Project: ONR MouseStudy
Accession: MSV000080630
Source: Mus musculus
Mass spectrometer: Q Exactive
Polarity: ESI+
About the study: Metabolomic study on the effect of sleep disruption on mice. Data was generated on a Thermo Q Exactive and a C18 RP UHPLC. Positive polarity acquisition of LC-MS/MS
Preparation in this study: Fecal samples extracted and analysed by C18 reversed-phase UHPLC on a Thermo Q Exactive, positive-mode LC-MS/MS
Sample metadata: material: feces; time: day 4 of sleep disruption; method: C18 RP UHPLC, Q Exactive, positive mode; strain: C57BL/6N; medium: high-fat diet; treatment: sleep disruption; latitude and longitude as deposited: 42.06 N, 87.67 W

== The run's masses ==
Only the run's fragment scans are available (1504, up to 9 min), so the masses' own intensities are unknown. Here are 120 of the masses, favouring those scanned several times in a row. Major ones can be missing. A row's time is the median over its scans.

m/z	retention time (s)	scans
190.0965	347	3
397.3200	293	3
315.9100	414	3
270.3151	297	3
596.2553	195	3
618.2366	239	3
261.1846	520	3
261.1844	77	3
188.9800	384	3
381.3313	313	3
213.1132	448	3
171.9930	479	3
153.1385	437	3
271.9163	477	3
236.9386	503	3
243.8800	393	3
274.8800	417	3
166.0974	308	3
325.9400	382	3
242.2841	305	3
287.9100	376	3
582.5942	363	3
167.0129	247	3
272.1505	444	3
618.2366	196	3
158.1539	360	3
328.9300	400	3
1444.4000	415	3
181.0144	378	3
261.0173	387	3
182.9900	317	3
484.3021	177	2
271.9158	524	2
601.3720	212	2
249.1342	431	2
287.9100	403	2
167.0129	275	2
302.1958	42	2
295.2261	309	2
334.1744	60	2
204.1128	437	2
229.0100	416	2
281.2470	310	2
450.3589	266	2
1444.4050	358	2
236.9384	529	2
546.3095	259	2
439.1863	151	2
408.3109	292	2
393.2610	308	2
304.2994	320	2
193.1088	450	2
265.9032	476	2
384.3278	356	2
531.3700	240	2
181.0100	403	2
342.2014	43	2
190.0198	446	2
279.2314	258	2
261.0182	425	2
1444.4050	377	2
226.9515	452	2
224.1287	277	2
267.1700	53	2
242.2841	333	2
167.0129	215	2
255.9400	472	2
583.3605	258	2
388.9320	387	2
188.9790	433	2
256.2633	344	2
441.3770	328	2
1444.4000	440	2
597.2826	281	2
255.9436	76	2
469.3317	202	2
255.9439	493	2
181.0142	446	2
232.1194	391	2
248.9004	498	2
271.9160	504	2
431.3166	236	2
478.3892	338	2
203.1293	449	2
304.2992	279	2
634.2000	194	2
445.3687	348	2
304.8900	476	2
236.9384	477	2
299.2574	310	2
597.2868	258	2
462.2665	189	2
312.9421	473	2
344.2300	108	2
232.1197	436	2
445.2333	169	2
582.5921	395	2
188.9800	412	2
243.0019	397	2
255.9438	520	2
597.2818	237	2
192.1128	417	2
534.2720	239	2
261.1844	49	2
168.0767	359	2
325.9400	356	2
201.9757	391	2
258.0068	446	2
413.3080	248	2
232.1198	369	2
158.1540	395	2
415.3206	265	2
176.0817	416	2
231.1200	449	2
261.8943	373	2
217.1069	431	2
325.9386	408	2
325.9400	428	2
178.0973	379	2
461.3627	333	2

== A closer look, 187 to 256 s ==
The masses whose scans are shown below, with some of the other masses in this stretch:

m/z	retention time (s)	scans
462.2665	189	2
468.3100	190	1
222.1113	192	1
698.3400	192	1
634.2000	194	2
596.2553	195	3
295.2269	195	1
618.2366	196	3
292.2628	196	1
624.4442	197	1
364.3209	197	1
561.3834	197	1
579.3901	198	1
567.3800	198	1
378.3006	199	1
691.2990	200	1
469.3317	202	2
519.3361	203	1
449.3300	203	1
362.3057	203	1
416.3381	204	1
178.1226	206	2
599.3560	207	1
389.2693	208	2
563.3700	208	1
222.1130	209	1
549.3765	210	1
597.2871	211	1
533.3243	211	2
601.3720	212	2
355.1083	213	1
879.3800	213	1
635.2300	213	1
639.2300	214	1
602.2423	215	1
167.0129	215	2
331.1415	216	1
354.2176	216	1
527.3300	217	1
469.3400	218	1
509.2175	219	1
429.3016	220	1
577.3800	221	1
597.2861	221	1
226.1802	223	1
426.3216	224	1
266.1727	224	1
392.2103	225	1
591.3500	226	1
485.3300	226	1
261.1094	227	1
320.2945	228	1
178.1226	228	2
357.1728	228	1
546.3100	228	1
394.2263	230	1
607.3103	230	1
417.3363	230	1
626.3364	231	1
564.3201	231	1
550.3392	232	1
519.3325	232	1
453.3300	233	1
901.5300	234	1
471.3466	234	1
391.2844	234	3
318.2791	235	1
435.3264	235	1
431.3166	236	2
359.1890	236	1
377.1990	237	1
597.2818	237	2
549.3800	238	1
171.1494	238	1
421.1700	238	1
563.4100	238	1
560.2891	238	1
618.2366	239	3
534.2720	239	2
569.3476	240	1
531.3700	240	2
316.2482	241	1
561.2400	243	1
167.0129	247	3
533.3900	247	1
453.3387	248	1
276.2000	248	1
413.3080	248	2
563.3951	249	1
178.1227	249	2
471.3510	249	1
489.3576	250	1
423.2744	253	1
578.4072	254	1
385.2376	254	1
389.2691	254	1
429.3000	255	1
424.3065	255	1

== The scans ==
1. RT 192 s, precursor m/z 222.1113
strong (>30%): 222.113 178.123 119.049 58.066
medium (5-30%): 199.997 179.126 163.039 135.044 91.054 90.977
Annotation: The ion is C12H16NO3+.
Chance of each structure for C12H16NO3 [M]+:
  C[N+](C)(C)CC(=O)c1ccc(C(=O)O)cc1 (in silico) (9%)
  C[N+](C)(C)C(C(=O)O)C(=O)c1ccccc1 (in silico) (7%)
  something else (84%)
Peak formulas, by exact mass:
  m/z 222.113 C12H16NO3+ precursor
  m/z 178.123 C11H16NO+
  m/z 163.039 C9H7O3+
  m/z 135.044 C8H7O2+
  m/z 119.049 C8H7O+
  m/z 91.054 C7H7+
  m/z 58.066 C3H8N+

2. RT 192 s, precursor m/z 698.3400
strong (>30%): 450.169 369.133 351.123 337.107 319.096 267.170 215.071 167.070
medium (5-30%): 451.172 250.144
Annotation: Formula: undetermined. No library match.

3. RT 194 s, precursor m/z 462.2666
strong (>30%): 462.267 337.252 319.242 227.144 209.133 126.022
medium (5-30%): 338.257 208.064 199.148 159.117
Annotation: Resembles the [M+H-2H2O]+ spectrum of Taurodeoxycholic acid (CC(CCC(=O)NCCS(=O)(=O)O)C1CCC2C3CCC4CC(O)CCC4(C)C3CC(O)C12C, m/z 464.2829); the precursor differs by -H2. (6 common, 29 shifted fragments) That gives C26H40NO4S+. The link is tentative.
Peak formulas, by exact mass:
  m/z 462.267 C26H40NO4S+ precursor
  m/z 337.252 C24H33O+
  m/z 319.242 C24H31+
  m/z 227.144 C16H19O+
  m/z 209.133 C16H17+
  m/z 208.064 C7H14NO4S+
  m/z 199.148 C15H19+
  m/z 159.117 C12H15+
  m/z 126.022 C2H8NO3S+

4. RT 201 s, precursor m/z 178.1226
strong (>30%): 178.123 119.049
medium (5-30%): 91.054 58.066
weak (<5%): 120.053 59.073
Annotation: The ion is C11H16NO+. Class: Benzene and substituted derivatives.
Chance of each structure for C11H16NO [M]+:
  (3-formylphenyl)methyl-trimethylazanium, C[N+](C)(C)Cc1cccc(C=O)c1 (34%)
  (2-formylphenyl)methyl-trimethylazanium, C[N+](C)(C)Cc1ccccc1C=O (27%)
  trimethyl(phenacyl)azanium, C[N+](C)(C)CC(=O)c1ccccc1 (16%)
  (4-formylphenyl)methyl-trimethylazanium, C[N+](C)(C)Cc1ccc(C=O)cc1 (4%)
  something else (19%)
Peak formulas, by exact mass:
  m/z 178.123 C11H16NO+ precursor
  m/z 119.049 C8H7O+
  m/z 91.054 C7H7+
  m/z 58.066 C3H8N+

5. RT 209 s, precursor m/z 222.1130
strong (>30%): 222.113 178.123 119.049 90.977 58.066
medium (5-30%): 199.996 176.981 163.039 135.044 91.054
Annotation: The ion is C12H16NO3+.
Chance of each structure for C12H16NO3 [M]+:
  C[N+](C)(C)CC(=O)c1ccc(C(=O)O)cc1 (in silico) (9%)
  C[N+](C)(C)C(C(=O)O)C(=O)c1ccccc1 (in silico) (7%)
  something else (84%)
Peak formulas, by exact mass:
  m/z 222.113 C12H16NO3+ precursor
  m/z 178.123 C11H16NO+
  m/z 163.039 C9H7O3+
  m/z 135.044 C8H7O2+
  m/z 119.049 C8H7O+
  m/z 91.054 C7H7+
  m/z 58.066 C3H8N+

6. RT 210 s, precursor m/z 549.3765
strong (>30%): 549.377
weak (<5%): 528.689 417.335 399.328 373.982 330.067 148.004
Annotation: Best ion formula, uncertain: C32H53O7+. This scan alone may not settle the call.

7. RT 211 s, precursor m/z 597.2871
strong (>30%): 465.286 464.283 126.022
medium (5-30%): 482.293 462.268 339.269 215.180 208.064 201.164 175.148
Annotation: [M+NH4]+ of C26H45NO9S2: Taurochenodeoxycholic acid 3-sulfate, CC(CCC(=O)NCCS(=O)(=O)O)C1CCC2C3C(O)CC4CC(OS(=O)(=O)O)CCC4(C)C3CCC12C, or an isomer much like it. Class: Steroids and steroid derivatives.
Chance of each structure for C26H45NO9S2 [M+NH4]+:
  Taurochenodeoxycholic acid 3-sulfate, CC(CCC(=O)NCCS(=O)(=O)O)C1CCC2C3C(O)CC4CC(OS(=O)(=O)O)CCC4(C)C3CCC12C (38%)
  Taurochenodeoxycholic acid 7-sulfate, CC(CCC(=O)NCCS(=O)(=O)O)C1CCC2C3C(OS(=O)(=O)O)CC4CC(O)CCC4(C)C3CCC12C (12%)
  taurodeoxycholic acid 3-sulfate, CC(CCC(=O)NCCS(=O)(=O)O)C1CCC2C3CCC4CC(OS(=O)(=O)O)CCC4(C)C3CC(O)C12C (9%)
  something else (41%)
Peak formulas, by exact mass:
  m/z 464.283 C22H42NO9+
  m/z 462.268 C22H40NO9+
  m/z 339.269 C24H35O+
  m/z 215.180 C16H23+
  m/z 208.064 C7H14NO4S+
  m/z 201.164 C15H21+
  m/z 175.148 C13H19+
  m/z 126.022 C2H8NO3S+

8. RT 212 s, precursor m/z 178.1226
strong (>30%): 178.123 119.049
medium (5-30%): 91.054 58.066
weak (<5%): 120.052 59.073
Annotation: The ion is C11H16NO+. Class: Benzene and substituted derivatives.
Chance of each structure for C11H16NO [M]+:
  (3-formylphenyl)methyl-trimethylazanium, C[N+](C)(C)Cc1cccc(C=O)c1 (18%)
  (2-formylphenyl)methyl-trimethylazanium, C[N+](C)(C)Cc1ccccc1C=O (18%)
  trimethyl(phenacyl)azanium, C[N+](C)(C)CC(=O)c1ccccc1 (16%)
  (4-formylphenyl)methyl-trimethylazanium, C[N+](C)(C)Cc1ccc(C=O)cc1 (4%)
  something else (44%)
Peak formulas, by exact mass:
  m/z 178.123 C11H16NO+ precursor
  m/z 119.049 C8H7O+
  m/z 91.054 C7H7+
  m/z 58.066 C3H8N+

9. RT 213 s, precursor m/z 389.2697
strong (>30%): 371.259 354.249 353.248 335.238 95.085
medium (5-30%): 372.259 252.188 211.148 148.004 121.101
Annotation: The ion is C24H37O4+. Class: Steroids and steroid derivatives.
Peak formulas, by exact mass:
  m/z 371.259 C24H35O3+
  m/z 353.248 C24H33O2+
  m/z 335.238 C24H31O+
  m/z 252.188 C19H24+•
  m/z 211.148 C16H19+
  m/z 121.101 C9H13+
  m/z 95.085 C7H11+

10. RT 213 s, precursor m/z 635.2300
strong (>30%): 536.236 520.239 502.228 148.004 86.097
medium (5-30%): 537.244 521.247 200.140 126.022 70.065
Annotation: Small ions: 86.097 C5H12N+, 70.065 C4H8N+. Commonly read as 86.097 (leucine or isoleucine immonium), though other structures fit. Formula: undetermined. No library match.

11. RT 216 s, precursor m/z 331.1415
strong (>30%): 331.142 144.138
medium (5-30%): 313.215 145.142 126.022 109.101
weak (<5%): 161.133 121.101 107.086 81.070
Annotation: Small ions: 161.133 C12H17+, 109.101 C8H13+, 81.070 C6H9+. Formula: undetermined. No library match.

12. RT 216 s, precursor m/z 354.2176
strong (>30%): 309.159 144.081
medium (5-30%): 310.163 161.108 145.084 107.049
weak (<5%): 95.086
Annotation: Ion C21H28N3O2+, likely [M+NH4]+ of C21H24N2O2; structure open.
Chance of each structure for C21H24N2O2 [M+NH4]+:
  O=C(CCCCc1ccc(O)cc1)NCCc1c[nH]c2ccccc12 (in silico) (7%)
  CCOc1ccc(CCC(=O)NCCc2c[nH]c3ccccc23)cc1 (in silico) (3%)
  something else (90%)
Peak formulas, by exact mass:
  m/z 309.159 C19H21N2O2+
  m/z 161.108 C10H13N2+
  m/z 144.081 C10H10N+
  m/z 107.049 C7H7O+

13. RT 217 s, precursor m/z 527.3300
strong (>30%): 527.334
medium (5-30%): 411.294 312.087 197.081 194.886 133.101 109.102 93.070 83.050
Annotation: Small ions: 133.101 C10H13+, 109.102 C8H13+, 93.070 C7H9+, 83.050 C5H7O+. Formula: undetermined. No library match.

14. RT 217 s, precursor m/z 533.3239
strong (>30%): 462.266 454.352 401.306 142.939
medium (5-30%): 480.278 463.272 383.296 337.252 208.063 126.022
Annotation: Best ion formula, uncertain: C26H49N2O7S+.

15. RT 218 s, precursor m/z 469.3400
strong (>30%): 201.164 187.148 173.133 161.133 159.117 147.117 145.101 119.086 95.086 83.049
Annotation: Best ion formula, uncertain: C24H45N4O5+. Another ion of the same compound would help confirm this.
Peak formulas, by exact mass:
  m/z 201.164 C15H21+
  m/z 187.148 C14H19+
  m/z 173.133 C13H17+
  m/z 161.133 C12H17+
  m/z 159.117 C12H15+
  m/z 147.117 C11H15+
  m/z 145.101 C11H13+
  m/z 119.086 C9H11+
  m/z 95.086 C7H11+
  m/z 83.049 C5H7O+

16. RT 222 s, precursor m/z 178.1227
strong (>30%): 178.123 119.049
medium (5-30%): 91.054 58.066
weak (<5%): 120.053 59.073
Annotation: The ion is C11H16NO+. Class: Benzene and substituted derivatives.
Chance of each structure for C11H16NO [M]+:
  (3-formylphenyl)methyl-trimethylazanium, C[N+](C)(C)Cc1cccc(C=O)c1 (34%)
  (2-formylphenyl)methyl-trimethylazanium, C[N+](C)(C)Cc1ccccc1C=O (27%)
  trimethyl(phenacyl)azanium, C[N+](C)(C)CC(=O)c1ccccc1 (16%)
  (4-formylphenyl)methyl-trimethylazanium, C[N+](C)(C)Cc1ccc(C=O)cc1 (4%)
  something else (19%)
Peak formulas, by exact mass:
  m/z 178.123 C11H16NO+ precursor
  m/z 119.049 C8H7O+
  m/z 91.054 C7H7+
  m/z 58.066 C3H8N+

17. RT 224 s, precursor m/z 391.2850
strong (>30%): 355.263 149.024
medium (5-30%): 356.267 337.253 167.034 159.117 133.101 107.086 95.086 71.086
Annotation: The ion is C24H39O4+. Class: Steroids and steroid derivatives.
Peak formulas, by exact mass:
  m/z 355.263 C24H35O2+
  m/z 337.253 C24H33O+
  m/z 167.034 C8H7O4+
  m/z 159.117 C12H15+
  m/z 149.024 C8H5O3+
  m/z 133.101 C10H13+
  m/z 107.086 C8H11+
  m/z 95.086 C7H11+
  m/z 71.086 C5H11+

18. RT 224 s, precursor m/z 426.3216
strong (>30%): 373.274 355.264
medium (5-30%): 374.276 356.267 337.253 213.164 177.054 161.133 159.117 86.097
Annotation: The ion is C24H44NO5+. Class: Steroids and steroid derivatives.
Peak formulas, by exact mass:
  m/z 373.274 C24H37O3+
  m/z 355.264 C24H35O2+
  m/z 337.253 C24H33O+
  m/z 213.164 C16H21+
  m/z 177.054 C10H9O3+
  m/z 161.133 C12H17+
  m/z 159.117 C12H15+

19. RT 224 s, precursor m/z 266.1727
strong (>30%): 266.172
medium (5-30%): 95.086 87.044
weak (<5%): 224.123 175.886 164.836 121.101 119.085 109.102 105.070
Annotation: Small ions: 109.102 C8H13+, 95.086 C7H11+, 87.044 C4H7O2+. Formula: undetermined. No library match.

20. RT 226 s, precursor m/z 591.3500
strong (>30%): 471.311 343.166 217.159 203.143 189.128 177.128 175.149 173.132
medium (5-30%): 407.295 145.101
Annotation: Small ions: 173.132 C13H17+, 145.101 C11H13+. Formula: undetermined. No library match.

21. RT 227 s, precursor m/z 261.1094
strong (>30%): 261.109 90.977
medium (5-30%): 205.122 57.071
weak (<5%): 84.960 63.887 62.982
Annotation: Reads as inorganic or metal-containing ion.

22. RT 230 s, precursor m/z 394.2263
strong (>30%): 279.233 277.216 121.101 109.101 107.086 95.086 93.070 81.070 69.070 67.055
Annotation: Ion C18H36NO6S+, likely [M+NH4]+ of C18H32O6S; structure open.
Peak formulas, by exact mass:
  m/z 121.101 C9H13+
  m/z 109.101 C8H13+
  m/z 107.086 C8H11+
  m/z 95.086 C7H11+
  m/z 93.070 C7H9+
  m/z 81.070 C6H9+
  m/z 69.070 C5H9+
  m/z 67.055 C5H7+

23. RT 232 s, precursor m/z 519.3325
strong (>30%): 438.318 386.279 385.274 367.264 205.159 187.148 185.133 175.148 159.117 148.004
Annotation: Best ion formula, uncertain: C30H47O7+.
Peak formulas, by exact mass:
  m/z 385.274 C25H37O3+
  m/z 367.264 C25H35O2+
  m/z 205.159 C14H21O+
  m/z 187.148 C14H19+
  m/z 185.133 C14H17+
  m/z 175.148 C13H19+
  m/z 159.117 C12H15+

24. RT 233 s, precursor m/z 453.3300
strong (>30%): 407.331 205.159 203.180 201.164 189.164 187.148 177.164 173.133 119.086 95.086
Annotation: Small ions: 173.133 C13H17+, 119.086 C9H11+, 95.086 C7H11+. Formula: undetermined. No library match.

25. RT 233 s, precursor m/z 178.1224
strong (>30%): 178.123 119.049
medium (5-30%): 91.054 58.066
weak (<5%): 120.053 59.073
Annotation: The ion is C11H16NO+. Class: Benzene and substituted derivatives.
Chance of each structure for C11H16NO [M]+:
  (3-formylphenyl)methyl-trimethylazanium, C[N+](C)(C)Cc1cccc(C=O)c1 (34%)
  (2-formylphenyl)methyl-trimethylazanium, C[N+](C)(C)Cc1ccccc1C=O (27%)
  trimethyl(phenacyl)azanium, C[N+](C)(C)CC(=O)c1ccccc1 (16%)
  (4-formylphenyl)methyl-trimethylazanium, C[N+](C)(C)Cc1ccc(C=O)cc1 (4%)
  something else (19%)
Peak formulas, by exact mass:
  m/z 178.123 C11H16NO+ precursor
  m/z 119.049 C8H7O+
  m/z 91.054 C7H7+
  m/z 58.066 C3H8N+

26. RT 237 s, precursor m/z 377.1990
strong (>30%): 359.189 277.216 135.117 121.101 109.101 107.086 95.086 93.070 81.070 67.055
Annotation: Best ion formula, uncertain: C18H33O6S+. Another ion of the same compound would help confirm this.
Peak formulas, by exact mass:
  m/z 359.189 C18H31O5S+
  m/z 277.216 C18H29O2+
  m/z 135.117 C10H15+
  m/z 121.101 C9H13+
  m/z 109.101 C8H13+
  m/z 107.086 C8H11+
  m/z 95.086 C7H11+
  m/z 93.070 C7H9+
  m/z 81.070 C6H9+
  m/z 67.055 C5H7+

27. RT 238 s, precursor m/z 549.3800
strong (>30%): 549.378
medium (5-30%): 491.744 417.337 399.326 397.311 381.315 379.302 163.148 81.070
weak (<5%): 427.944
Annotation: Best ion formula, uncertain: C32H53O7+. Class: Steroids and steroid derivatives.
Peak formulas, by exact mass:
  m/z 549.378 C32H53O7+ precursor
  m/z 417.337 C27H45O3+
  m/z 399.326 C27H43O2+
  m/z 397.311 C27H41O2+
  m/z 381.315 C27H41O+
  m/z 163.148 C12H19+
  m/z 81.070 C6H9+

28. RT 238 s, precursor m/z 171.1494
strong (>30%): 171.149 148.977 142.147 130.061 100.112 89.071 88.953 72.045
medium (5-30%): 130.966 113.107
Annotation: Ion C9H19N2O+, likely [M+H]+ of C9H18N2O; structure open.
Peak formulas, by exact mass:
  m/z 171.149 C9H19N2O+ precursor
  m/z 113.107 C6H13N2+
  m/z 100.112 C6H14N+
  m/z 89.071 C3H9N2O+
  m/z 72.045 C3H6NO+

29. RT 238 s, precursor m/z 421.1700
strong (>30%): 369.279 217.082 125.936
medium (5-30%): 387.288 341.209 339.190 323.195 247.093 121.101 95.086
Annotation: Precursor loses H3PO4 to 323.195. Small ions: 121.101 C9H13+, 95.086 C7H11+. Formula: undetermined. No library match.

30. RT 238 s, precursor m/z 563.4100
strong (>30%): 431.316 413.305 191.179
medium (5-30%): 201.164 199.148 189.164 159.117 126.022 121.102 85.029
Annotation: Small ions: 159.117 C12H15+, 121.102 C9H13+, 85.029 C4H5O2+. Formula candidates: C37H55O4+, score 0.49; C30H60O7P+, score 0.08. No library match.

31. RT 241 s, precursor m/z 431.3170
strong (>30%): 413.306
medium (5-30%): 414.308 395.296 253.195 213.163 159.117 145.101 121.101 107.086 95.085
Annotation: The ion is C27H43O4+. Class: Steroids and steroid derivatives.
Peak formulas, by exact mass:
  m/z 413.306 C27H41O3+
  m/z 395.296 C27H39O2+
  m/z 253.195 C19H25+
  m/z 213.163 C16H21+
  m/z 159.117 C12H15+
  m/z 145.101 C11H13+
  m/z 121.101 C9H13+
  m/z 107.086 C8H11+
  m/z 95.085 C7H11+

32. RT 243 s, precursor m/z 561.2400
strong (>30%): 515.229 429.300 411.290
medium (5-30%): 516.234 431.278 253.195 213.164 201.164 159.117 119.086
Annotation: Small ions: 159.117 C12H15+, 119.086 C9H11+. Formula: undetermined. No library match.

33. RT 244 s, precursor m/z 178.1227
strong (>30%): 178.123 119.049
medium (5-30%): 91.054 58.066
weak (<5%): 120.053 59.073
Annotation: The ion is C11H16NO+. Class: Benzene and substituted derivatives.
Chance of each structure for C11H16NO [M]+:
  (3-formylphenyl)methyl-trimethylazanium, C[N+](C)(C)Cc1cccc(C=O)c1 (34%)
  (2-formylphenyl)methyl-trimethylazanium, C[N+](C)(C)Cc1ccccc1C=O (27%)
  trimethyl(phenacyl)azanium, C[N+](C)(C)CC(=O)c1ccccc1 (16%)
  (4-formylphenyl)methyl-trimethylazanium, C[N+](C)(C)Cc1ccc(C=O)cc1 (4%)
  something else (19%)
Peak formulas, by exact mass:
  m/z 178.123 C11H16NO+ precursor
  m/z 119.049 C8H7O+
  m/z 91.054 C7H7+
  m/z 58.066 C3H8N+

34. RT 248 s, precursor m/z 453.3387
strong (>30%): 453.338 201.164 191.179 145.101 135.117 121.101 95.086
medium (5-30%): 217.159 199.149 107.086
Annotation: Best ion formula, uncertain: C30H45O3+. This scan alone may not settle the call.
Peak formulas, by exact mass:
  m/z 453.338 C30H45O3+ precursor
  m/z 217.159 C15H21O+
  m/z 201.164 C15H21+
  m/z 199.149 C15H19+
  m/z 191.179 C14H23+
  m/z 145.101 C11H13+
  m/z 135.117 C10H15+
  m/z 121.101 C9H13+
  m/z 107.086 C8H11+
  m/z 95.086 C7H11+

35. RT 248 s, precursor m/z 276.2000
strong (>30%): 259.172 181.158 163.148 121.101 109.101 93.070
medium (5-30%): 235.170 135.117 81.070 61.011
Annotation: Best ion formula, uncertain: C14H30NO2S+. This scan alone may not settle the call.
Peak formulas, by exact mass:
  m/z 259.172 C14H27O2S+
  m/z 181.158 C12H21O+
  m/z 163.148 C12H19+
  m/z 135.117 C10H15+
  m/z 121.101 C9H13+
  m/z 109.101 C8H13+
  m/z 93.070 C7H9+
  m/z 81.070 C6H9+
  m/z 61.011 C2H5S+

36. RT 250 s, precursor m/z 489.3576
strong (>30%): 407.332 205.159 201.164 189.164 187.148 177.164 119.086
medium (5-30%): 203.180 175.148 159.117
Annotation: [M+H]+ of C30H48O5. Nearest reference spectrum euscaphic acid, CC1CCC2(C(=O)O)CCC3(C)C(=CCC4C5(C)CC(O)C(O)C(C)(C)C5CCC43C)C2C1(C)O; the fit is partial, so an isomer is as likely. Could also be arjunic acid (CC1(C)CCC2(C(=O)O)CCC3(C)C(=CCC4C5(C)CC(O)C(O)C(C)(C)C5CCC43C)C2C1O). Class: Lipids and lipid-like molecules > Prenol lipids.
Peak formulas, by exact mass:
  m/z 407.332 C29H43O+
  m/z 205.159 C14H21O+
  m/z 201.164 C15H21+
  m/z 189.164 C14H21+
  m/z 187.148 C14H19+
  m/z 177.164 C13H21+
  m/z 175.148 C13H19+
  m/z 159.117 C12H15+
  m/z 119.086 C9H11+

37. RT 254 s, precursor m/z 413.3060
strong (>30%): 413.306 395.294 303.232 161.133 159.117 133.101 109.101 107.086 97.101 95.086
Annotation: The ion is C27H41O3+. Class: Steroids and steroid derivatives.
Peak formulas, by exact mass:
  m/z 413.306 C27H41O3+ precursor
  m/z 395.294 C27H39O2+
  m/z 303.232 C20H31O2+
  m/z 161.133 C12H17+
  m/z 159.117 C12H15+
  m/z 133.101 C10H13+
  m/z 109.101 C8H13+
  m/z 107.086 C8H11+
  m/z 97.101 C7H13+
  m/z 95.086 C7H11+

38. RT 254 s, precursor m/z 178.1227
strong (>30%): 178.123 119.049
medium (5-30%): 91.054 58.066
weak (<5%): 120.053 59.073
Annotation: The ion is C11H16NO+. Class: Benzene and substituted derivatives.
Chance of each structure for C11H16NO [M]+:
  (3-formylphenyl)methyl-trimethylazanium, C[N+](C)(C)Cc1cccc(C=O)c1 (34%)
  (2-formylphenyl)methyl-trimethylazanium, C[N+](C)(C)Cc1ccccc1C=O (27%)
  trimethyl(phenacyl)azanium, C[N+](C)(C)CC(=O)c1ccccc1 (16%)
  (4-formylphenyl)methyl-trimethylazanium, C[N+](C)(C)Cc1ccc(C=O)cc1 (4%)
  something else (19%)
Peak formulas, by exact mass:
  m/z 178.123 C11H16NO+ precursor
  m/z 119.049 C8H7O+
  m/z 91.054 C7H7+
  m/z 58.066 C3H8N+

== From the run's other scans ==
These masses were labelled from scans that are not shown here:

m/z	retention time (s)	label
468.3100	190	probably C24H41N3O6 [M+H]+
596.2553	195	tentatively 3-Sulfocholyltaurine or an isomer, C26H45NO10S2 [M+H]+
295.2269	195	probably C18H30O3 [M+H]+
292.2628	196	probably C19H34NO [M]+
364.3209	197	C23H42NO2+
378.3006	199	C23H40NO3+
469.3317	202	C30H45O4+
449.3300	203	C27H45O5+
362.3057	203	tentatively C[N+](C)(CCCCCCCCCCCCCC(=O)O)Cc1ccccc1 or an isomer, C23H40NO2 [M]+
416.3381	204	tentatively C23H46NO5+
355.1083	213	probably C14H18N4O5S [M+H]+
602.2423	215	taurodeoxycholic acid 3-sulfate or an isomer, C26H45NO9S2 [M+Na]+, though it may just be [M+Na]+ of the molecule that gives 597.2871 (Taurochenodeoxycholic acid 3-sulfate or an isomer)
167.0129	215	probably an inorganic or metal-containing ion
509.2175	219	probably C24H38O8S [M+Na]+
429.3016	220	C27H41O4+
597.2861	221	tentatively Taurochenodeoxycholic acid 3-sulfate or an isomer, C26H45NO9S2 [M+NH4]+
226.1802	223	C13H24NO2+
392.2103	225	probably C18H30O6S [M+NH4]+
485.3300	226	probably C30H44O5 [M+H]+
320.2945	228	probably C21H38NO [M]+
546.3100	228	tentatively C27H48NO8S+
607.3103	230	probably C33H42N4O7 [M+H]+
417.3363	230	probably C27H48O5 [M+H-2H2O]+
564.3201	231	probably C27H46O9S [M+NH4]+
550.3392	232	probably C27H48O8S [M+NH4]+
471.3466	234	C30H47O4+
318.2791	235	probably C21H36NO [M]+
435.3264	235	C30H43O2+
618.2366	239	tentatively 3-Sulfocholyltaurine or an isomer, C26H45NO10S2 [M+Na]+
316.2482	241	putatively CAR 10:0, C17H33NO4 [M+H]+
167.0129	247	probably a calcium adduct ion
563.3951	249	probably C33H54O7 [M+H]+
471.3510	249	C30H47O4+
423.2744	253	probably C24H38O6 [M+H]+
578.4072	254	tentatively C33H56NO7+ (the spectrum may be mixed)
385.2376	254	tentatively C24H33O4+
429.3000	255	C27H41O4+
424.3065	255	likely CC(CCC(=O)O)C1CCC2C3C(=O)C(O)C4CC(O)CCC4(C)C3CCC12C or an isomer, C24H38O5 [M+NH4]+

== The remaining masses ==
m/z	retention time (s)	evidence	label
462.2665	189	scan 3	C26H40NO4S+
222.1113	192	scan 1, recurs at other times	C12H16NO3+ (perhaps background, or a peak's tail)
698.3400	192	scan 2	unknown
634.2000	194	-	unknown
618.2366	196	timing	probably [M+Na]+ of the molecule that gives 596.2553 (tentatively 3-Sulfocholyltaurine or an isomer)
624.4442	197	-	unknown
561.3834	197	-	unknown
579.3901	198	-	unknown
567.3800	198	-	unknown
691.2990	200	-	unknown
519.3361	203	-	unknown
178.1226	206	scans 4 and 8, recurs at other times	C11H16NO+ (perhaps background, or a peak's tail)
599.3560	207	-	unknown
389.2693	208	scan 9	C24H37O4+
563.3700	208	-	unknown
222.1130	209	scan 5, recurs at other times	C12H16NO3+ (perhaps background, or a peak's tail)
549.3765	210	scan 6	tentatively C32H53O7+
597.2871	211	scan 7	Taurochenodeoxycholic acid 3-sulfate or an isomer, C26H45NO9S2 [M+NH4]+
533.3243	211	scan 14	tentatively C26H49N2O7S+
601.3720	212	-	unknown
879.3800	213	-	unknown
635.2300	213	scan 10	unknown
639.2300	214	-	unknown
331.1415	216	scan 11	unknown
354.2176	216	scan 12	probably C21H24N2O2 [M+NH4]+
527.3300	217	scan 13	unknown
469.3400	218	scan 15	tentatively C24H45N4O5+
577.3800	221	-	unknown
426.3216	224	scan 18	C24H44NO5+
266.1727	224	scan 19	unknown
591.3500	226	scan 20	unknown
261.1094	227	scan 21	probably an inorganic or metal-containing ion
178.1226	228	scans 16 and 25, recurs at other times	C11H16NO+ (perhaps background, or a peak's tail)
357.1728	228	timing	probably [M+H-H2O]+ of the molecule that gives 392.2103 (C18H30O6S)
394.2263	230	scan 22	probably C18H32O6S [M+NH4]+
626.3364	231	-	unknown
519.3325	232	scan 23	tentatively C30H47O7+
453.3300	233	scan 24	unknown
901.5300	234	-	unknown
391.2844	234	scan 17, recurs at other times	C24H39O4+ (perhaps background, or a peak's tail)
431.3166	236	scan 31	C27H43O4+
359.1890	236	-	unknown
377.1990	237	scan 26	tentatively C18H33O6S+
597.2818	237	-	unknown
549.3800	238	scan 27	tentatively C32H53O7+
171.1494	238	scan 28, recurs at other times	probably C9H18N2O [M+H]+ (perhaps background, or a peak's tail)
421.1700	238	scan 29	unknown
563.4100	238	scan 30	unknown
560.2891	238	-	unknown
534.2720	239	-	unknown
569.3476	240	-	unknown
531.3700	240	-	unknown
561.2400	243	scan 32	unknown
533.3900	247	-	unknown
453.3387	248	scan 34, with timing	probably [M+H-2H2O]+ of the molecule that gives 489.3576 (tentatively euscaphic acid or an isomer)
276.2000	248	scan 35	tentatively C14H30NO2S+
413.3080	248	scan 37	C27H41O3+
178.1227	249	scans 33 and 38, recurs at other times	C11H16NO+ (perhaps background, or a peak's tail)
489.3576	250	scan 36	tentatively euscaphic acid or an isomer, C30H48O5 [M+H]+
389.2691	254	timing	probably [M+H-H2O]+ of the molecule that gives 424.3065 (C24H38O5)

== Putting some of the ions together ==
- At 195 s, 2 masses probably come from one molecule, tentatively 3-Sulfocholyltaurine or an isomer (C26H45NO10S2): 596.2553 [M+H]+ and 618.2366 [M+Na]+.
- At 225 s, 2 masses probably come from one molecule, C18H30O6S: 392.2103 [M+NH4]+ and 357.1728 [M+H-H2O]+.
- At 250 s, 2 masses probably come from one molecule, tentatively euscaphic acid or an isomer (C30H48O5): 489.3576 [M+H]+ and 453.3387 [M+H-2H2O]+.
- At 255 s, 2 masses probably come from one molecule, likely CC(CCC(=O)O)C1CCC2C3C(=O)C(O)C4CC(O)CCC4(C)C3CCC12C or an isomer (C24H38O5): 424.3065 [M+NH4]+ and 389.2691 [M+H-H2O]+.